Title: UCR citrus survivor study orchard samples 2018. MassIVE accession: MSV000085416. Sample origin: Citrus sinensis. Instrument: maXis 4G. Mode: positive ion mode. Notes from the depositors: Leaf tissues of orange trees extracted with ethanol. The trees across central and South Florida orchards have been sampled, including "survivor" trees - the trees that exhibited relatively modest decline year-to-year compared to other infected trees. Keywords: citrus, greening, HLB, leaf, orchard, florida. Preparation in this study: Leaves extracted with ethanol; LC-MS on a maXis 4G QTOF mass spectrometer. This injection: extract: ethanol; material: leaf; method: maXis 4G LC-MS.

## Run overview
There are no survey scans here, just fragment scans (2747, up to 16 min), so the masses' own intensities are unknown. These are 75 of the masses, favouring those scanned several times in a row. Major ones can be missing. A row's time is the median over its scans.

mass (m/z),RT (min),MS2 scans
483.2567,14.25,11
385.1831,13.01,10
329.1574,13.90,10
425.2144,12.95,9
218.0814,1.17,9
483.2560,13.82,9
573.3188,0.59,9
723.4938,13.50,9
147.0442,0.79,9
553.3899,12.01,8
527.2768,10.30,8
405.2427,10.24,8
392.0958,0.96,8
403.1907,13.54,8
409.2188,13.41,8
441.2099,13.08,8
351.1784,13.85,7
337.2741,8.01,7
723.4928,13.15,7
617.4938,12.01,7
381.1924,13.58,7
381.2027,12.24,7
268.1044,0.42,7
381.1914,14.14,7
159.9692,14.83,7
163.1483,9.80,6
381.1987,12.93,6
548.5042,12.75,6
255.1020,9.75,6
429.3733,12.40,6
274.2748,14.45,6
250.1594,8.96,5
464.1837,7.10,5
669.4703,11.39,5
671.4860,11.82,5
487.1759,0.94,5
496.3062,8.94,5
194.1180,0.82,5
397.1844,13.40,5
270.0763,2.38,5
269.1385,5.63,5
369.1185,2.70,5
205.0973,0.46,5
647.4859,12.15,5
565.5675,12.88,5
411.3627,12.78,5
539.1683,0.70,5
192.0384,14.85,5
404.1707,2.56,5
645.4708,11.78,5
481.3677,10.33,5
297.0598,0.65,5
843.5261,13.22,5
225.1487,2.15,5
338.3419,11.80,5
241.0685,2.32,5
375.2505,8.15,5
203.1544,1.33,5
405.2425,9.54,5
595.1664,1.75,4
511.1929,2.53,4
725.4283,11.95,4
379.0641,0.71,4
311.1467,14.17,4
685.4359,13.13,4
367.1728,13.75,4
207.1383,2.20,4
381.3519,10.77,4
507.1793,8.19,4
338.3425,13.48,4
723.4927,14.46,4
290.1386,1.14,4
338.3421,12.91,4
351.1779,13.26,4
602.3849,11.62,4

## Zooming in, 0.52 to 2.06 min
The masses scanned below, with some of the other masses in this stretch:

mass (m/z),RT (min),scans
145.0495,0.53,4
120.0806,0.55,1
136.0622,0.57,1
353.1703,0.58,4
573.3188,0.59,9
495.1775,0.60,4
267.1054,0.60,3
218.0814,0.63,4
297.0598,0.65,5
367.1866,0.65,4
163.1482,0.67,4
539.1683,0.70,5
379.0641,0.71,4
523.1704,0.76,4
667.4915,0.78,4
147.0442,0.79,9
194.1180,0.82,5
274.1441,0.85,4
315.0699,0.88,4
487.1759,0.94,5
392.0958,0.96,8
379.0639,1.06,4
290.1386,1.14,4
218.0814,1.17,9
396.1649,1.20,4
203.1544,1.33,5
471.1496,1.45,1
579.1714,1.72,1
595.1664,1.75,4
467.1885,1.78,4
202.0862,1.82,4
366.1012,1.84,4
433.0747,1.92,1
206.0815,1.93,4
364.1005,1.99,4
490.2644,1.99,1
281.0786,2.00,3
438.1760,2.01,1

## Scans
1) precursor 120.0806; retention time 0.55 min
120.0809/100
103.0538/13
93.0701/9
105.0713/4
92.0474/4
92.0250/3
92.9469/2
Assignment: The ion is C8H10N+.
Fragment ions: m/z 93.0701 C7H9+; m/z 103.0538 C8H7+; m/z 120.0809 C8H10N+ (precursor)

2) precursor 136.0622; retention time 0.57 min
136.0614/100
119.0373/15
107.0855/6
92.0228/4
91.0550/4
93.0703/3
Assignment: The ion is C5H6N5+.

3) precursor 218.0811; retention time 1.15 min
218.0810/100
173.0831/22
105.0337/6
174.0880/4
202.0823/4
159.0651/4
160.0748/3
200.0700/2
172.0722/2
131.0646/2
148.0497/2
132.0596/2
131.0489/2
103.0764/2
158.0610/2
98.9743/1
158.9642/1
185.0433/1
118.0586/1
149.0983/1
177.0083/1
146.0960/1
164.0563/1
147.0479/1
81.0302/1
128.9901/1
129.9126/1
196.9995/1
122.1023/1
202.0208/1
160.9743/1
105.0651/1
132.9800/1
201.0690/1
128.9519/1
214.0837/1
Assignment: Ion C12H12NO3+, likely [M+H]+ of C12H11NO3; structure open.
Fragment ions: m/z 105.0337 C7H5O+; m/z 131.0489 C9H7O+; m/z 146.0960 C10H12N+; m/z 160.0748 C10H10NO+; m/z 173.0831 C11H11NO+•; m/z 200.0700 C12H10NO2+; m/z 218.0810 C12H12NO3+ (precursor)

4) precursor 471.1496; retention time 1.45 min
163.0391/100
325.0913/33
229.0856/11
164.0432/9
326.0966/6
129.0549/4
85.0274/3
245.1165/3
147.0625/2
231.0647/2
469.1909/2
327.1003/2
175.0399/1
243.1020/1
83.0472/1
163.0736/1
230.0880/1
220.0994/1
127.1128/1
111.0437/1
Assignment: Ion C21H27O12+, likely [M+H]+ of C21H26O12; structure open.
Fragment ions: m/z 129.0549 C6H9O3+; m/z 163.0391 C9H7O3+; m/z 229.0856 C14H13O3+; m/z 325.0913 C15H17O8+
Candidates for C21H26O12 [M+H]+, with the chance of each: CC1OC(OCC2OC(Oc3ccc4ccc(=O)oc4c3)C(O)C(O)C2O)C(O)C(O)C1O, p=43%; CC1OC(OC2C(Oc3ccc4ccc(=O)oc4c3)OC(CO)C(O)C2O)C(O)C(O)C1O, p=6%; something else, p=51%

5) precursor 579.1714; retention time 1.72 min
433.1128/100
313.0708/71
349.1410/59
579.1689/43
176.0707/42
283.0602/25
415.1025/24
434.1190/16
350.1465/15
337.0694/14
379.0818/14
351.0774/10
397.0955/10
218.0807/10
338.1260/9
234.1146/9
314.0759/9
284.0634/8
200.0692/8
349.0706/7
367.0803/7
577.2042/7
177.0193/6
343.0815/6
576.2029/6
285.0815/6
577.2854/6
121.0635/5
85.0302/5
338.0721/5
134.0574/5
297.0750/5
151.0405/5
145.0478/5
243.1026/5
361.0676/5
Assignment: [M+H]+ of C27H30O14; probably Vitexin-2''-O-rhamnoside, CC1OC(OC2C(c3c(O)cc(O)c4c(=O)cc(-c5ccc(O)cc5)oc34)OC(CO)C(O)C2O)C(O)C(O)C1O or a near isomer.
Fragment ions: m/z 243.1026 C15H15O3+; m/z 283.0602 C16H11O5+; m/z 285.0815 C9H17O10+; m/z 297.0750 C17H13O5+; m/z 313.0708 C17H13O6+; m/z 337.0694 C19H13O6+; m/z 343.0815 C18H15O7+; m/z 351.0774 C9H19O14+; m/z 367.0803 C20H15O7+; m/z 397.0955 C14H21O13+; m/z 415.1025 C21H19O9+; m/z 433.1128 C21H21O10+; m/z 579.1689 C27H31O14+ (precursor)
Candidates for C27H30O14 [M+H]+, with the chance of each: Vitexin-2''-O-rhamnoside, CC1OC(OC2C(c3c(O)cc(O)c4c(=O)cc(-c5ccc(O)cc5)oc34)OC(CO)C(O)C2O)C(O)C(O)C1O, p=21%; CC1OC(OC2C(c3cc(-c4cc(=O)c5c(O)cc(O)cc5o4)ccc3O)OC(CO)C(O)C2O)C(O)C(O)C1O, p=5%; isovitexin 2''-O-rhamnoside, CC1OC(OC2C(c3c(O)cc4oc(-c5ccc(O)cc5)cc(=O)c4c3O)OC(CO)C(O)C2O)C(O)C(O)C1O, p=3%; something else, p=71%

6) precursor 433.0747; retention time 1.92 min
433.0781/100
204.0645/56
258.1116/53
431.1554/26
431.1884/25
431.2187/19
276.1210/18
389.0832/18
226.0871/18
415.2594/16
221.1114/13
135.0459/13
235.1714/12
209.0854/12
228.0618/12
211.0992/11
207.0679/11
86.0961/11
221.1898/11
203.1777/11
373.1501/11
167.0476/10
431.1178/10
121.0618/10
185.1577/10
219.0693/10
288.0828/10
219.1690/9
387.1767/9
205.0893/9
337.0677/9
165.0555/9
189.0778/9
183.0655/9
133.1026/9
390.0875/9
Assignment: Neutral losses: CO2 to 389.0832. Small ions: 86.0961 C5H12N+. Possible markers: 86.0961 (leucine or isoleucine immonium). No formula scored well. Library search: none.

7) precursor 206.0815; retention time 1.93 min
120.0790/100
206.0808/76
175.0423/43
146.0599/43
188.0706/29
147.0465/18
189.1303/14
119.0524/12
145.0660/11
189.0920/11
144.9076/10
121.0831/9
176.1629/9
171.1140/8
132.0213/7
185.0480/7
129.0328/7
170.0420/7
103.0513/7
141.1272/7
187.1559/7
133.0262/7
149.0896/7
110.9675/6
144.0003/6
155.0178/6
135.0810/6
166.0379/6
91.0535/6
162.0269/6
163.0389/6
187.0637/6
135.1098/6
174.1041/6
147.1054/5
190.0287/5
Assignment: Ion C11H12NO3+, likely [M+H]+ of C11H11NO3; structure open.

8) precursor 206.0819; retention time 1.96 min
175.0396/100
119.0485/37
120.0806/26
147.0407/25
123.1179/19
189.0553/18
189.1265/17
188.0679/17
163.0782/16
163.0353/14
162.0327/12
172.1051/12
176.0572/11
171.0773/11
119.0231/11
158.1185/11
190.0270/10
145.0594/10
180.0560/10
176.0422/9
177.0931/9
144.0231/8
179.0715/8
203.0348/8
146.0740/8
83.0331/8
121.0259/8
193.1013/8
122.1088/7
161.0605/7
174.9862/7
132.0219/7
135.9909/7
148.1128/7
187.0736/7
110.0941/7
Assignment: Ion formula probably C11H12NO3+.

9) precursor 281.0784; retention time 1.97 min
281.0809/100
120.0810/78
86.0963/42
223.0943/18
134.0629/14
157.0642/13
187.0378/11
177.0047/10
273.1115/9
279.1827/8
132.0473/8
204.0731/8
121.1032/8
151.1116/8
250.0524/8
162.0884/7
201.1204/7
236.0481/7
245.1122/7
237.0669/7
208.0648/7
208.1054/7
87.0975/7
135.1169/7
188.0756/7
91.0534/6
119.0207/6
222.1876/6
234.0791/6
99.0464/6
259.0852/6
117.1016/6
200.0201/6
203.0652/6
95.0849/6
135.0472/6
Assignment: Small ions: 120.0810 C8H10N+, 117.1016 C5H13N2O+, 95.0849 C7H11+, 91.0534 C7H7+, 86.0963 C5H12N+. Possible markers: 120.0810 (phenylalanine immonium), 86.0963 (leucine or isoleucine immonium). No formula scored well. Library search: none.

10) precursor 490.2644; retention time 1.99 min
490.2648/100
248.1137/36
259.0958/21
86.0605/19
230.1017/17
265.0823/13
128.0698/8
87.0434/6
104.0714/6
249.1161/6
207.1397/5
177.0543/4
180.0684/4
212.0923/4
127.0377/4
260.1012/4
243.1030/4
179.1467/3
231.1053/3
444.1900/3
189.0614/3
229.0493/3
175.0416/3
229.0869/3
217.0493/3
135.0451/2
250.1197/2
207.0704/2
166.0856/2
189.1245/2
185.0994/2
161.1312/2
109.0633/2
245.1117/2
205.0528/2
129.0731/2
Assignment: Small ions: 87.0434 C4H7O2+, 86.0605 C4H8NO+. No formula scored well. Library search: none.

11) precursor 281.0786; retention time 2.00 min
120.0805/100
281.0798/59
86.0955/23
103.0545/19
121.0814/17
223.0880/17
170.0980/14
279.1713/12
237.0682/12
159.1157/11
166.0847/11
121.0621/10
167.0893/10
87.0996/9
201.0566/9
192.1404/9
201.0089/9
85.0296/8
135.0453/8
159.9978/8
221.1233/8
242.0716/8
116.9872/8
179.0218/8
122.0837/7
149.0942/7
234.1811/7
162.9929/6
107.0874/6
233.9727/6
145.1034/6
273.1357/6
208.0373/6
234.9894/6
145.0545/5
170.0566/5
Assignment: Small ions: 120.0805 C8H10N+, 103.0545 C8H7+, 86.0955 C5H12N+. Possible markers: 120.0805 (phenylalanine immonium), 86.0955 (leucine or isoleucine immonium). No formula scored well. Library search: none.

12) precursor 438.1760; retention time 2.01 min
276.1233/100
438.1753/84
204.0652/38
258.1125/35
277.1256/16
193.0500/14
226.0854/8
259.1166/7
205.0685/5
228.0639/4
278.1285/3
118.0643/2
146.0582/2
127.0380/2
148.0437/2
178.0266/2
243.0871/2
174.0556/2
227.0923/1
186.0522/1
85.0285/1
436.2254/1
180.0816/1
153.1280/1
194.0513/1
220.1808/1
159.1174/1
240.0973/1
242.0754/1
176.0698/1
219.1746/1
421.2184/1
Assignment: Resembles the [M+H]+ spectrum of sec-o-Glucosylhamaudol (Cc1cc(=O)c2c(O)c3c(cc2o1)OC(C)(C)C(OC1OC(CO)C(O)C(O)C1O)C3, m/z 439.1599); the precursor differs by +HN -O. 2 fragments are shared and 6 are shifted. Formula C21H27NO9, [M+H]+. Treat the relationship as a lead only.
Fragment ions: m/z 85.0285 C4H5O2+; m/z 127.0380 C6H7O3+; m/z 176.0698 C10H10NO2+; m/z 193.0500 C10H9O4+; m/z 204.0652 C11H10NO3+; m/z 243.0871 C11H15O6+; m/z 258.1125 C15H16NO3+; m/z 276.1233 C15H18NO4+; m/z 438.1753 C21H28NO9+ (precursor)

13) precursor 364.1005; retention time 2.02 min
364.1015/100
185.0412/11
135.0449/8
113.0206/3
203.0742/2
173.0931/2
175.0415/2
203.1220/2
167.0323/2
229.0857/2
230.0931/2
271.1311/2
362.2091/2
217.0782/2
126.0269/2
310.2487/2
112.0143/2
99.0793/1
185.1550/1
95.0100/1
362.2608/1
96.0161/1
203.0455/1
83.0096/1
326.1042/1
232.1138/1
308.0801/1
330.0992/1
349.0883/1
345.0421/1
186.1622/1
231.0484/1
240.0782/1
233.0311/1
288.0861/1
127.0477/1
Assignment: Ion formula probably C15H19NNaO8+.
Fragment ions: m/z 83.0096 C2H4NaO2+; m/z 95.0100 C3H4NaO2+; m/z 113.0206 C3H6NaO3+; m/z 135.0449 C8H7O2+; m/z 167.0323 C6H8NaO4+; m/z 173.0931 C10H14NaO+; m/z 185.0412 C6H10NaO5+; m/z 229.0857 C14H13O3+; m/z 230.0931 C14H14O3+•; m/z 231.0484 C7H12NaO7+; m/z 288.0861 C15H14NO5+; m/z 364.1015 C15H19NNaO8+ (precursor)

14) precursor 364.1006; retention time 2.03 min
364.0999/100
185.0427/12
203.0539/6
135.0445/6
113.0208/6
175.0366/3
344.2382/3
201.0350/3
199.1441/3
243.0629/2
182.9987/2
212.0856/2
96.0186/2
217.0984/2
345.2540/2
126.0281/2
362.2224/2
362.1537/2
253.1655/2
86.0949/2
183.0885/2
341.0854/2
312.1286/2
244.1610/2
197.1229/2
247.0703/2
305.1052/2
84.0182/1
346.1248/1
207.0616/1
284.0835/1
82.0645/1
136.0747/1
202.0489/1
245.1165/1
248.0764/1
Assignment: Ion formula probably C15H19NNaO8+.
Fragment ions: m/z 82.0645 C5H8N+; m/z 113.0208 C3H6NaO3+; m/z 135.0445 C8H7O2+; m/z 136.0747 C8H10NO+; m/z 175.0366 C8H8NaO3+; m/z 183.0885 C9H13NO3+•; m/z 185.0427 C6H10NaO5+; m/z 202.0489 C11H8NO3+; m/z 203.0539 C8H11O6+; m/z 207.0616 C9H12NaO4+; m/z 243.0629 C12H12NaO4+; m/z 248.0764 C9H14NO7+; m/z 364.0999 C15H19NNaO8+ (precursor)

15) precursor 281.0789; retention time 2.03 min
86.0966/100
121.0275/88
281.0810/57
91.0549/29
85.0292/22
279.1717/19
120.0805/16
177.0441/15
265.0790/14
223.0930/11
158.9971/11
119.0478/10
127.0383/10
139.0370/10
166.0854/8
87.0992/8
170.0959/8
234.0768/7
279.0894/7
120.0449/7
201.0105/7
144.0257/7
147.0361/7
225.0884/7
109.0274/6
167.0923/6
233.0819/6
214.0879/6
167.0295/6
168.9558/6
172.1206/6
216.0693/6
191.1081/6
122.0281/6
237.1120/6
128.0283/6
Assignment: Small ions: 120.0805 C8H10N+, 91.0549 C7H7+, 86.0966 C5H12N+, 85.0292 C4H5O2+. Possible markers: 120.0805 (phenylalanine immonium), 91.0549 (benzyl or tropylium), 86.0966 (leucine or isoleucine immonium). No formula scored well. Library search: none.

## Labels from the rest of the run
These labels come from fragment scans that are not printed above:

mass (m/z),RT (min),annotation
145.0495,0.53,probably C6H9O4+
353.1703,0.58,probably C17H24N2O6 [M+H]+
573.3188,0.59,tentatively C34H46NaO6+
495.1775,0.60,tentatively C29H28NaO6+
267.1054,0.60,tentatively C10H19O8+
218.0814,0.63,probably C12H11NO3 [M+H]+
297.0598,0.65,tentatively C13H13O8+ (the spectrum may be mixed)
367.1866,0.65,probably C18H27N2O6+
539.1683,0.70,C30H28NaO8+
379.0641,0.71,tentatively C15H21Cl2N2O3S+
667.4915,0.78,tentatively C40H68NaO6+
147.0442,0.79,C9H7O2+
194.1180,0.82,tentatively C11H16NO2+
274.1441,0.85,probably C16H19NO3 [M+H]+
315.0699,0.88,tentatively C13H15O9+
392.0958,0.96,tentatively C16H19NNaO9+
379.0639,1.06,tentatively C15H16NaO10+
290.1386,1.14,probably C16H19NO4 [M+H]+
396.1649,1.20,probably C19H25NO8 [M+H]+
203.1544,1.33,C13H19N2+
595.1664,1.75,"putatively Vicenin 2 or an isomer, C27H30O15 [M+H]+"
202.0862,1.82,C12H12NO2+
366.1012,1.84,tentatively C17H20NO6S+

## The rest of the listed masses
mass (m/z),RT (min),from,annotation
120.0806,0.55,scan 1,C8H10N+
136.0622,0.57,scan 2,probably C5H6N5+
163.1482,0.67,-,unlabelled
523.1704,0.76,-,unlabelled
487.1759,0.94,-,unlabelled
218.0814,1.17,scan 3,probably C12H11NO3 [M+H]+
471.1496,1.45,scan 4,probably C21H26O12 [M+H]+
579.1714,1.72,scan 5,"likely Vitexin-2''-O-rhamnoside or an isomer, C27H30O14 [M+H]+"
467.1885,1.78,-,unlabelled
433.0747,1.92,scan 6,unlabelled
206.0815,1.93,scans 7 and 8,probably C11H11NO3 [M+H]+
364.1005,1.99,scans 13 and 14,tentatively C15H19NNaO8+
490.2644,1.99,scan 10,unlabelled
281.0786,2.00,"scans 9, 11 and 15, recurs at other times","unlabelled (perhaps background, or a peak's tail)"
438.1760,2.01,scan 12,probably C21H27NO9 [M+H]+